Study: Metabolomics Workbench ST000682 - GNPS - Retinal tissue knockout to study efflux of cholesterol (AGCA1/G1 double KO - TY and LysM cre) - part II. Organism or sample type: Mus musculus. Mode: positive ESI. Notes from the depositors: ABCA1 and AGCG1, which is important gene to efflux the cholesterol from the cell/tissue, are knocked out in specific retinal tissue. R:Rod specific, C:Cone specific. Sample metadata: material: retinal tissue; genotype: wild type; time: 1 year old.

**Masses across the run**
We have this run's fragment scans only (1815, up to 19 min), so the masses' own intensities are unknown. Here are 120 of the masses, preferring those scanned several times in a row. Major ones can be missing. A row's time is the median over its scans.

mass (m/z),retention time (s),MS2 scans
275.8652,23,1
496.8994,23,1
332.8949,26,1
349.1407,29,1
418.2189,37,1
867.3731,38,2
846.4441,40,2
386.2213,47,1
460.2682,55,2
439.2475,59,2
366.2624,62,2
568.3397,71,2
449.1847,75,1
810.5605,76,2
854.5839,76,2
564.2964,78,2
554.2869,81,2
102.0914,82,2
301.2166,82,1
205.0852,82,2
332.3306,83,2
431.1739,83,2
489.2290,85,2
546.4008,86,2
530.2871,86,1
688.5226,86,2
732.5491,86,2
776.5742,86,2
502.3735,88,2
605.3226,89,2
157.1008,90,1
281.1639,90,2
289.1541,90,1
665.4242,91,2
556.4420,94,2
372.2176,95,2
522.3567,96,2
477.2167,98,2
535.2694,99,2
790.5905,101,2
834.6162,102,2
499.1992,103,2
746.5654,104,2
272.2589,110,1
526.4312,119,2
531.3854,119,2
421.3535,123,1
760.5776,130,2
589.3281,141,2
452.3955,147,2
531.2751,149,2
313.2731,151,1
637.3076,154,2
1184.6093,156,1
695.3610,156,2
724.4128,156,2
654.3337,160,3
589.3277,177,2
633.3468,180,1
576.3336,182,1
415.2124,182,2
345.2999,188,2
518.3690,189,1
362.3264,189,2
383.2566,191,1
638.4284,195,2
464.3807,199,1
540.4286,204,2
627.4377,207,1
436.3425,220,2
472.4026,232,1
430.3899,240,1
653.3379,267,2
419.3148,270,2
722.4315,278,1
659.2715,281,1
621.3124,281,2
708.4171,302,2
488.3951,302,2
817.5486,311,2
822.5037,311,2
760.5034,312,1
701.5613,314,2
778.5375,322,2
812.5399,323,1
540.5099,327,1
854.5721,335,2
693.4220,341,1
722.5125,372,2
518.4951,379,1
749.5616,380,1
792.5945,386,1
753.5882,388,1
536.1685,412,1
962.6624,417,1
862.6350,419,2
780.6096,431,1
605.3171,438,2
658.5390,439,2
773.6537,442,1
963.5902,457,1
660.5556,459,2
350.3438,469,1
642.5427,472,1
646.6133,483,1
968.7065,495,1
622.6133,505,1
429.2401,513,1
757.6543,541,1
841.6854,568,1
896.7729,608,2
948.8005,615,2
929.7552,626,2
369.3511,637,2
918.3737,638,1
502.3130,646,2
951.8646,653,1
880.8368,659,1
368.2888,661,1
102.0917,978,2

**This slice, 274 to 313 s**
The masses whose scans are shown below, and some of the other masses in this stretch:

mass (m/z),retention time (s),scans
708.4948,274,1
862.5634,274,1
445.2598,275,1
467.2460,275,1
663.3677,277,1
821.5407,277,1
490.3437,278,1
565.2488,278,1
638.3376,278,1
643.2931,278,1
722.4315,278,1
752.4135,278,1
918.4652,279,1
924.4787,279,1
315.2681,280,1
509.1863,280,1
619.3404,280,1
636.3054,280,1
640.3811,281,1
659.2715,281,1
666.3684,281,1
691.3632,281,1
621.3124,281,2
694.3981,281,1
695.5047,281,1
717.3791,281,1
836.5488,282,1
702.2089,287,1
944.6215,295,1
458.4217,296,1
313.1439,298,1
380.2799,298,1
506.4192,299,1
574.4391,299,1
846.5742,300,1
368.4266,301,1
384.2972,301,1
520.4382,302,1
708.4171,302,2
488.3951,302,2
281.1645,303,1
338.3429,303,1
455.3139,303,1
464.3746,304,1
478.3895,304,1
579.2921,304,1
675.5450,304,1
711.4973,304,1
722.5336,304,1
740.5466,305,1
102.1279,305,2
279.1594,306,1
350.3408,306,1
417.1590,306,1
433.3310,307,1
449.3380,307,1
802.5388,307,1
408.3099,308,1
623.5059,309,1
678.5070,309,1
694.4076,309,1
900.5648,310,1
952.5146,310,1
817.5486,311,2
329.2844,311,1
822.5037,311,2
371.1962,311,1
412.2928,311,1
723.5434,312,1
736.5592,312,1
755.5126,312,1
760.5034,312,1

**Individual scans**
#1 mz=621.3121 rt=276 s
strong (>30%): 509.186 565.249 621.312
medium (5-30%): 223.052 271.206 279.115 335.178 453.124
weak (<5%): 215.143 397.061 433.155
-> Likely formula C33H50O7P2 ([M+H]+, ion C33H51O7P2+).
Fragment ions: m/z 215.143 C15H19O+; m/z 223.052 C11H12O3P+; m/z 271.206 C19H27O+; m/z 397.061 C17H19O7P2+; m/z 433.155 C19H31O7P2+ (loss of C14H20); m/z 453.124 C21H27O7P2+ (loss of C12H24); m/z 509.186 C25H35O7P2+ (loss of C8H16); m/z 565.249 C29H43O7P2+ (loss of C4H8); m/z 621.312 C33H51O7P2+ precursor

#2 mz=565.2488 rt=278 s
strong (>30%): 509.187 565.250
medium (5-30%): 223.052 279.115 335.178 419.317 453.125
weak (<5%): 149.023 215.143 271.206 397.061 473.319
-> Best ion formula, uncertain: C29H43O7P2+.
Fragment ions: m/z 149.023 C8H5O3+; m/z 215.143 C15H19O+; m/z 223.052 C11H12O3P+; m/z 271.206 C19H27O+; m/z 279.115 C15H20O3P+; m/z 397.061 C17H19O7P2+ (loss of C12H24); m/z 419.317 C26H43O4+ (loss of C3O3P2); m/z 453.125 C21H27O7P2+ (loss of C8H16); m/z 509.187 C25H35O7P2+ (loss of C4H8); m/z 565.250 C29H43O7P2+ precursor

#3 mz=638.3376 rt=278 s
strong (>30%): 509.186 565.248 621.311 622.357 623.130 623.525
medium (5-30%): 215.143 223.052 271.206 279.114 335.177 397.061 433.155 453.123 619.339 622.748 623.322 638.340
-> Elutes with scan 1, and together they fit one molecule, C33H50O7P2, as [M+H]+ there and [M+NH4]+ here. So this ion is probably C33H54NO7P2+.
Fragment ions: m/z 215.143 C15H19O+; m/z 223.052 C11H12O3P+; m/z 271.206 C19H27O+; m/z 397.061 C17H19O7P2+; m/z 433.155 C19H31O7P2+; m/z 453.123 C21H27O7P2+ (loss of C12H27N); m/z 509.186 C25H35O7P2+ (loss of C8H19N); m/z 565.248 C29H43O7P2+ (loss of C4H11N); m/z 621.311 C33H51O7P2+ (loss of NH3); m/z 638.340 C33H54NO7P2+ precursor
Ranked candidates for C33H50O7P2 [M+NH4]+: CC(C)(C)c1ccc(OP2OCC3(CO2)COP(=O)(Oc2ccc(C(C)(C)C)cc2C(C)(C)C)OC3)c(C(C)(C)C)c1 (0.39); not listed (0.61)

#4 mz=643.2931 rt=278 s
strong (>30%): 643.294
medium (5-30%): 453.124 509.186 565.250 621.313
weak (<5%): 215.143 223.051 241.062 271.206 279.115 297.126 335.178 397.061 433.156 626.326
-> Elutes with scan 1, and together they fit one molecule, C33H50O7P2, as [M+H]+ there and [M+Na]+ here. That would make the ion C33H50NaO7P2+.
Fragment ions: m/z 215.143 C15H19O+; m/z 643.294 C33H50NaO7P2+ precursor
Ranked candidates for C33H50O7P2 [M+Na]+: CC(C)(C)c1ccc(OP2(=O)CC3(CO2)COP(=O)(Oc2ccc(C(C)(C)C)cc2C(C)(C)C)OC3)c(C(C)(C)C)c1 (in silico) (0.09); CC(C)(C)c1ccc(OP2OCC3(CO2)COP(=O)(Oc2ccc(C(C)(C)C)cc2C(C)(C)C)OC3)c(C(C)(C)C)c1 (0.07); not listed (0.84)

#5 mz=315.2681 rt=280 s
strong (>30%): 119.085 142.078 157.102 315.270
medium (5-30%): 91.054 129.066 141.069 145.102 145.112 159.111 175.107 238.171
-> Tentative formulas, best first: C22H35O+ 0.81. Assuming C22H35O+: peaks explained: 157.102 C12H13+, 145.102 C11H13+, 141.069 C11H9+, 119.085 C9H11+, 91.054 C7H7+. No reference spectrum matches.

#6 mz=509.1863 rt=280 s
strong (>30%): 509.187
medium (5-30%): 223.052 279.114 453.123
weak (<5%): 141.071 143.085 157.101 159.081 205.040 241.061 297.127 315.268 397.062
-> Reads as metal adduct ion.

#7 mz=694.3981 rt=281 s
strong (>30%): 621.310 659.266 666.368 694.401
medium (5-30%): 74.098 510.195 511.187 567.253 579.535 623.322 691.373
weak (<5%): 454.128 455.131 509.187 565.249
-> Precursor loses C2H4 to 666.368. Small ions: 74.098 C4H12N+. No formula scored well. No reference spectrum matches.

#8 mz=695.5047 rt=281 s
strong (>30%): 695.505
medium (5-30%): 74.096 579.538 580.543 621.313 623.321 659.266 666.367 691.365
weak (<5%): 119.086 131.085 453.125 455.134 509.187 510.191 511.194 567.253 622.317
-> Small ions: 131.085 C10H11+, 74.096 C4H12N+. No formula scored well. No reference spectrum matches.

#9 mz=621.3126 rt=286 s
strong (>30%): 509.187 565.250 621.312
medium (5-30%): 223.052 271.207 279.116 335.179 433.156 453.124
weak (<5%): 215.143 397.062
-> Likely formula C33H50O7P2 ([M+H]+, ion C33H51O7P2+).
Fragment ions: m/z 215.143 C15H19O+; m/z 223.052 C11H12O3P+; m/z 271.207 C19H27O+; m/z 397.062 C17H19O7P2+; m/z 433.156 C19H31O7P2+ (loss of C14H20); m/z 453.124 C21H27O7P2+ (loss of C12H24); m/z 509.187 C25H35O7P2+ (loss of C8H16); m/z 565.250 C29H43O7P2+ (loss of C4H8); m/z 621.312 C33H51O7P2+ precursor

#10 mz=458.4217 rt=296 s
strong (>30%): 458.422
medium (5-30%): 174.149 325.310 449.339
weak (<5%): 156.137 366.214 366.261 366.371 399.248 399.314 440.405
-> Likely formula C27H55NO4 ([M+H]+, ion C27H56NO4+).
Fragment ions: m/z 156.137 C9H18NO+; m/z 174.149 C9H20NO2+; m/z 325.310 C21H41O2+ (loss of C6H15NO2); m/z 366.371 C24H48NO+ (loss of C3H8O3); m/z 458.422 C27H56NO4+ precursor

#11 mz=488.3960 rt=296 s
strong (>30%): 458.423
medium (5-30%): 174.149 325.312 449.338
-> Best ion formula, uncertain: C27H54NO6+. Some main peaks are unassigned, so the spectrum may be mixed.

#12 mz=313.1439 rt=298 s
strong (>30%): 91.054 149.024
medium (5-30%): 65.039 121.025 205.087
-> Likely Benzyl butyl phthalate, CCCCOC(=O)c1ccccc1C(=O)OCc1ccccc1 or a close isomer (C19H20O4, [M+H]+). Likely class: Benzene and substituted derivatives.
Fragment ions: m/z 65.039 C5H5+; m/z 91.054 C7H7+; m/z 149.024 C8H5O3+ (loss of C11H16O); m/z 205.087 C12H13O3+ (loss of C7H8O)
Ranked candidates for C19H20O4 [M+H]+: Benzyl butyl phthalate, CCCCOC(=O)c1ccccc1C(=O)OCc1ccccc1 (0.45); not listed (0.55)

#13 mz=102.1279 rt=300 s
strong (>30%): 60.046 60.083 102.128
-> Best ion formula, uncertain: C6H16N+. Some main peaks are unassigned, so the spectrum may be mixed.

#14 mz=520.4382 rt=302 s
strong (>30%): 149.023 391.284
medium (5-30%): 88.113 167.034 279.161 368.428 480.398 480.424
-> Best ion formula, uncertain: C32H58NO4+.
Fragment ions: m/z 149.023 C8H5O3+; m/z 167.034 C8H7O4+; m/z 279.161 C16H23O4+; m/z 368.428 C25H54N+ (loss of C7H4O4); m/z 391.284 C24H39O4+ (loss of C8H19N)
Ranked candidates for C32H54O4 [M+NH4]+: Didodecyl phthalate, CCCCCCCCCCCCOC(=O)c1ccccc1C(=O)OCCCCCCCCCCCC (0.34); not listed (0.66)

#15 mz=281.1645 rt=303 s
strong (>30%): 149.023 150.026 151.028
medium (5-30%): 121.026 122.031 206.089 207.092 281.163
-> Best ion formula, uncertain: C16H23O4+. The selected precursor is its M+2 isotope peak.

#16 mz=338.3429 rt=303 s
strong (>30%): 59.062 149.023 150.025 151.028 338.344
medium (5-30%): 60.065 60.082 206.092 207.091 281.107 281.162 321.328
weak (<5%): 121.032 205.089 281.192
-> Best ion formula, uncertain: C22H44NO+. The call may need more than this one scan. Some main peaks are unassigned, so the spectrum may be mixed.

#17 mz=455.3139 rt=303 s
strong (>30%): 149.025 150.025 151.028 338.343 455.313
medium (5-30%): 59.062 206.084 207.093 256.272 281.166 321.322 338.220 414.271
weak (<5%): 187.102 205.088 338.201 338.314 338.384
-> Ion formula C27H44NaO4+; adduct and structure open. Another ion of the same compound would help confirm this. Some main peaks are unassigned, so the spectrum may be mixed.

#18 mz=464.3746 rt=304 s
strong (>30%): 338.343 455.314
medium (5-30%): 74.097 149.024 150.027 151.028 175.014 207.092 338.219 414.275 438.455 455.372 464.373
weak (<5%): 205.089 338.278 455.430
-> Best ion formula, uncertain: C28H50NO4+. Some main peaks are unassigned, so the spectrum may be mixed.

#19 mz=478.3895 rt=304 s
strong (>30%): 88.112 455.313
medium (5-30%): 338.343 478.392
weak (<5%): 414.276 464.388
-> Best ion formula, uncertain: C29H52NO4+.
Fragment ions: m/z 88.112 C5H14N+; m/z 338.343 C22H44NO+ (loss of C7H8O3); m/z 478.392 C29H52NO4+ precursor

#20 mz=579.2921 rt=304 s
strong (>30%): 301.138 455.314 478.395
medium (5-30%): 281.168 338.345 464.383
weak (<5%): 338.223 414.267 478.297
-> Best ion formula, uncertain: C32H44NaO8+. A better scan would help confirm this.

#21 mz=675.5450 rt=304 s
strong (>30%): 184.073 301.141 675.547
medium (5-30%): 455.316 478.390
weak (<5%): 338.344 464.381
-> Fragments are those of a sphingomyelin. Mass fits SM 32:1;O2, C37H75N2O6P, as [M+H]+.
Fragment ions: m/z 184.073 C5H15NO4P+; m/z 338.344 C22H44NO+; m/z 675.547 C37H76N2O6P+ precursor

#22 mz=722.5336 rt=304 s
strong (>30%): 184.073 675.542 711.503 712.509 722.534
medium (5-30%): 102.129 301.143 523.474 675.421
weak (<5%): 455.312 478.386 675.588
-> Best ion formula, uncertain: C38H77NO9P+.

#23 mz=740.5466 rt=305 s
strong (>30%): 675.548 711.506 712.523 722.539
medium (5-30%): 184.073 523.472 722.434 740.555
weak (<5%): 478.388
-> Precursor loses H2O to 722.539. Tentative formulas, best first: C45H74NO7+ 0.84. Top candidate: [M+H]+ of C45H73NO7. Assuming C45H74NO7+: fragments: 722.539 C45H72NO6+, 523.472 C33H63O4+, 478.388 C29H52NO4+. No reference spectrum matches.

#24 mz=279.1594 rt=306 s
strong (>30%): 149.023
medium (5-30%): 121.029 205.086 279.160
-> [M+H]+ of C16H22O4; a weak lead is Dibutyl phthalate, CCCCOC(=O)c1ccccc1C(=O)OCCCC or something close to it.
Fragment ions: m/z 121.029 C7H5O2+ (loss of C9H18O2); m/z 149.023 C8H5O3+ (loss of C8H18O); m/z 205.086 C12H13O3+ (loss of C4H10O); m/z 279.160 C16H23O4+ precursor
Ranked candidates for C16H22O4 [M+H]+: Dibutyl phthalate, CCCCOC(=O)c1ccccc1C(=O)OCCCC (0.36); Octyl hydrogen phthalate, CCCCCCCCOC(=O)c1ccccc1C(=O)O (0.09); Butyl isobutyl phthalate, CCCCOC(=O)c1ccccc1C(=O)OCC(C)C (0.09); Diisobutyl phthalate, CC(C)COC(=O)c1ccccc1C(=O)OCC(C)C (0.06); not listed (0.40)

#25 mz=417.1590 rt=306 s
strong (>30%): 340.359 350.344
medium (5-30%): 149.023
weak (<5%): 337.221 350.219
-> Best ion formula, uncertain: C26H26O3P+. May be an in-source fragment. Some main peaks are unassigned, so the spectrum may be mixed.

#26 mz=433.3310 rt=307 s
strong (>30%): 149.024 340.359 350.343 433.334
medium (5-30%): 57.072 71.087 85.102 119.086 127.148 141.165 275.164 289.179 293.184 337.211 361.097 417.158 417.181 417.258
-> Likely formula C27H44O4 ([M+H]+, ion C27H45O4+).

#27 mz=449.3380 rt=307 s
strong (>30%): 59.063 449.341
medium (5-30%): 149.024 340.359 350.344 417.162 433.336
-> Ion formula C26H45N2O4+; adduct and structure open. Another ion of the same compound would help confirm this. Some main peaks are unassigned, so the spectrum may be mixed.

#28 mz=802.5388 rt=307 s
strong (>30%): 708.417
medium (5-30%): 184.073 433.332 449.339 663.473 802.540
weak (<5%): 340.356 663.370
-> Best ion formula, uncertain: C46H77NO8P+. Some main peaks are unassigned, so the spectrum may be mixed.

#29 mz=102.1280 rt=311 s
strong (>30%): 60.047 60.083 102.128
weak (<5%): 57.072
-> Best ion formula, uncertain: C6H16N+. Some main peaks are unassigned, so the spectrum may be mixed.

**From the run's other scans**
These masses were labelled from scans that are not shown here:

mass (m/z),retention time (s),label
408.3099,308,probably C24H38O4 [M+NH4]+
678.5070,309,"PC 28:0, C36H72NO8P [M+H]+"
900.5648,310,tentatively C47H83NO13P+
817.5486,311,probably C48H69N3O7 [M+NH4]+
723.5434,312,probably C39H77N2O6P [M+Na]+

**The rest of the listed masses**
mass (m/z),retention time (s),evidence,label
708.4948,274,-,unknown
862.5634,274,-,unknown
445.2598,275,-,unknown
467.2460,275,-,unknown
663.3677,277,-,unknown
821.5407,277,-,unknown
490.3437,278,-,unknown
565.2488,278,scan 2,tentatively C29H43O7P2+
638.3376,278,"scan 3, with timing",probably [M+NH4]+ of the molecule that gives 621.3124 (C33H50O7P2)
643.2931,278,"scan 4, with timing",probably [M+Na]+ of the molecule that gives 621.3124 (C33H50O7P2)
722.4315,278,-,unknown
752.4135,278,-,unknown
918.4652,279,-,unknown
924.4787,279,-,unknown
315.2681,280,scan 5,unknown
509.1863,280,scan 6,probably a metal adduct ion
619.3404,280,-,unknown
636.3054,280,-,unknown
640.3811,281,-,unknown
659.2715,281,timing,probably [M+K]+ of the molecule that gives 621.3124 (C33H50O7P2)
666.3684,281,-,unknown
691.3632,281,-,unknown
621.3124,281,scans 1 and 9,probably C33H50O7P2 [M+H]+
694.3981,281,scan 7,unknown
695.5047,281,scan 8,unknown
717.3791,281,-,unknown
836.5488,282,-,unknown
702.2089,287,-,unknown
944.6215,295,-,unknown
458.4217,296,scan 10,probably C27H55NO4 [M+H]+
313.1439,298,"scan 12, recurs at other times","likely Benzyl butyl phthalate or an isomer, C19H20O4 [M+H]+, usually a lab contaminant (perhaps background, or a peak's tail)"
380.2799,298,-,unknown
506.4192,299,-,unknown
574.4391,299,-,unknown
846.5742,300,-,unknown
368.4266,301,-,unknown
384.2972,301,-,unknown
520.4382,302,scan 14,tentatively C32H58NO4+
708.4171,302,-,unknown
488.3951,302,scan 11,tentatively C27H54NO6+ (the spectrum may be mixed)
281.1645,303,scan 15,perhaps an isotope peak of C16H23O4+
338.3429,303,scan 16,tentatively C22H44NO+ (the spectrum may be mixed)
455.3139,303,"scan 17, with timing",probably [M+Na]+ of the molecule that gives 433.3310 (C27H44O4)
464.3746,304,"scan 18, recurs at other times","tentatively C28H50NO4+ (the spectrum may be mixed) (perhaps background, or a peak's tail)"
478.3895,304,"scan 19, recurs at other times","tentatively C29H52NO4+ (perhaps background, or a peak's tail)"
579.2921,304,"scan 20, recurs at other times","tentatively C32H44NaO8+ (perhaps background, or a peak's tail)"
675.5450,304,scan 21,"SM 32:1;O2, C37H75N2O6P [M+H]+"
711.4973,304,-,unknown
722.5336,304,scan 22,tentatively C38H77NO9P+
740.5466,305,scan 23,unknown
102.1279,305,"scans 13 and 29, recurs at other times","tentatively C6H16N+ (the spectrum may be mixed) (perhaps background, or a peak's tail)"
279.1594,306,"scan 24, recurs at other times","tentatively Dibutyl phthalate or an isomer, C16H22O4 [M+H]+, usually a lab contaminant (perhaps background, or a peak's tail)"
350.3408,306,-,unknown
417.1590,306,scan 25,tentatively C26H26O3P+ (the spectrum may be mixed)
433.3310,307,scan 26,probably C27H44O4 [M+H]+
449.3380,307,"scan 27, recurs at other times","probably C26H45N2O4+ (the spectrum may be mixed) (perhaps background, or a peak's tail)"
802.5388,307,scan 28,tentatively C46H77NO8P+ (the spectrum may be mixed)
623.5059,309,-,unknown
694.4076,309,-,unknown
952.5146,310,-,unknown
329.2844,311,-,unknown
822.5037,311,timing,probably [M+Na]+ of the molecule that gives 817.5486 (C48H69N3O7)
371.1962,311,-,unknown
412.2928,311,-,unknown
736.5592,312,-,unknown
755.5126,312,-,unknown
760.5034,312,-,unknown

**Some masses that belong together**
- At 281 s, 4 masses probably come from one molecule, C33H50O7P2: 621.3124 [M+H]+, 643.2931 [M+Na]+, 638.3376 [M+NH4]+ and 659.2715 [M+K]+.
- At 307 s, 2 masses probably come from one molecule, C27H44O4: 433.3310 [M+H]+ and 455.3139 [M+Na]+.
- At 311 s, 2 masses probably come from one molecule, C48H69N3O7: 817.5486 [M+NH4]+ and 822.5037 [M+Na]+.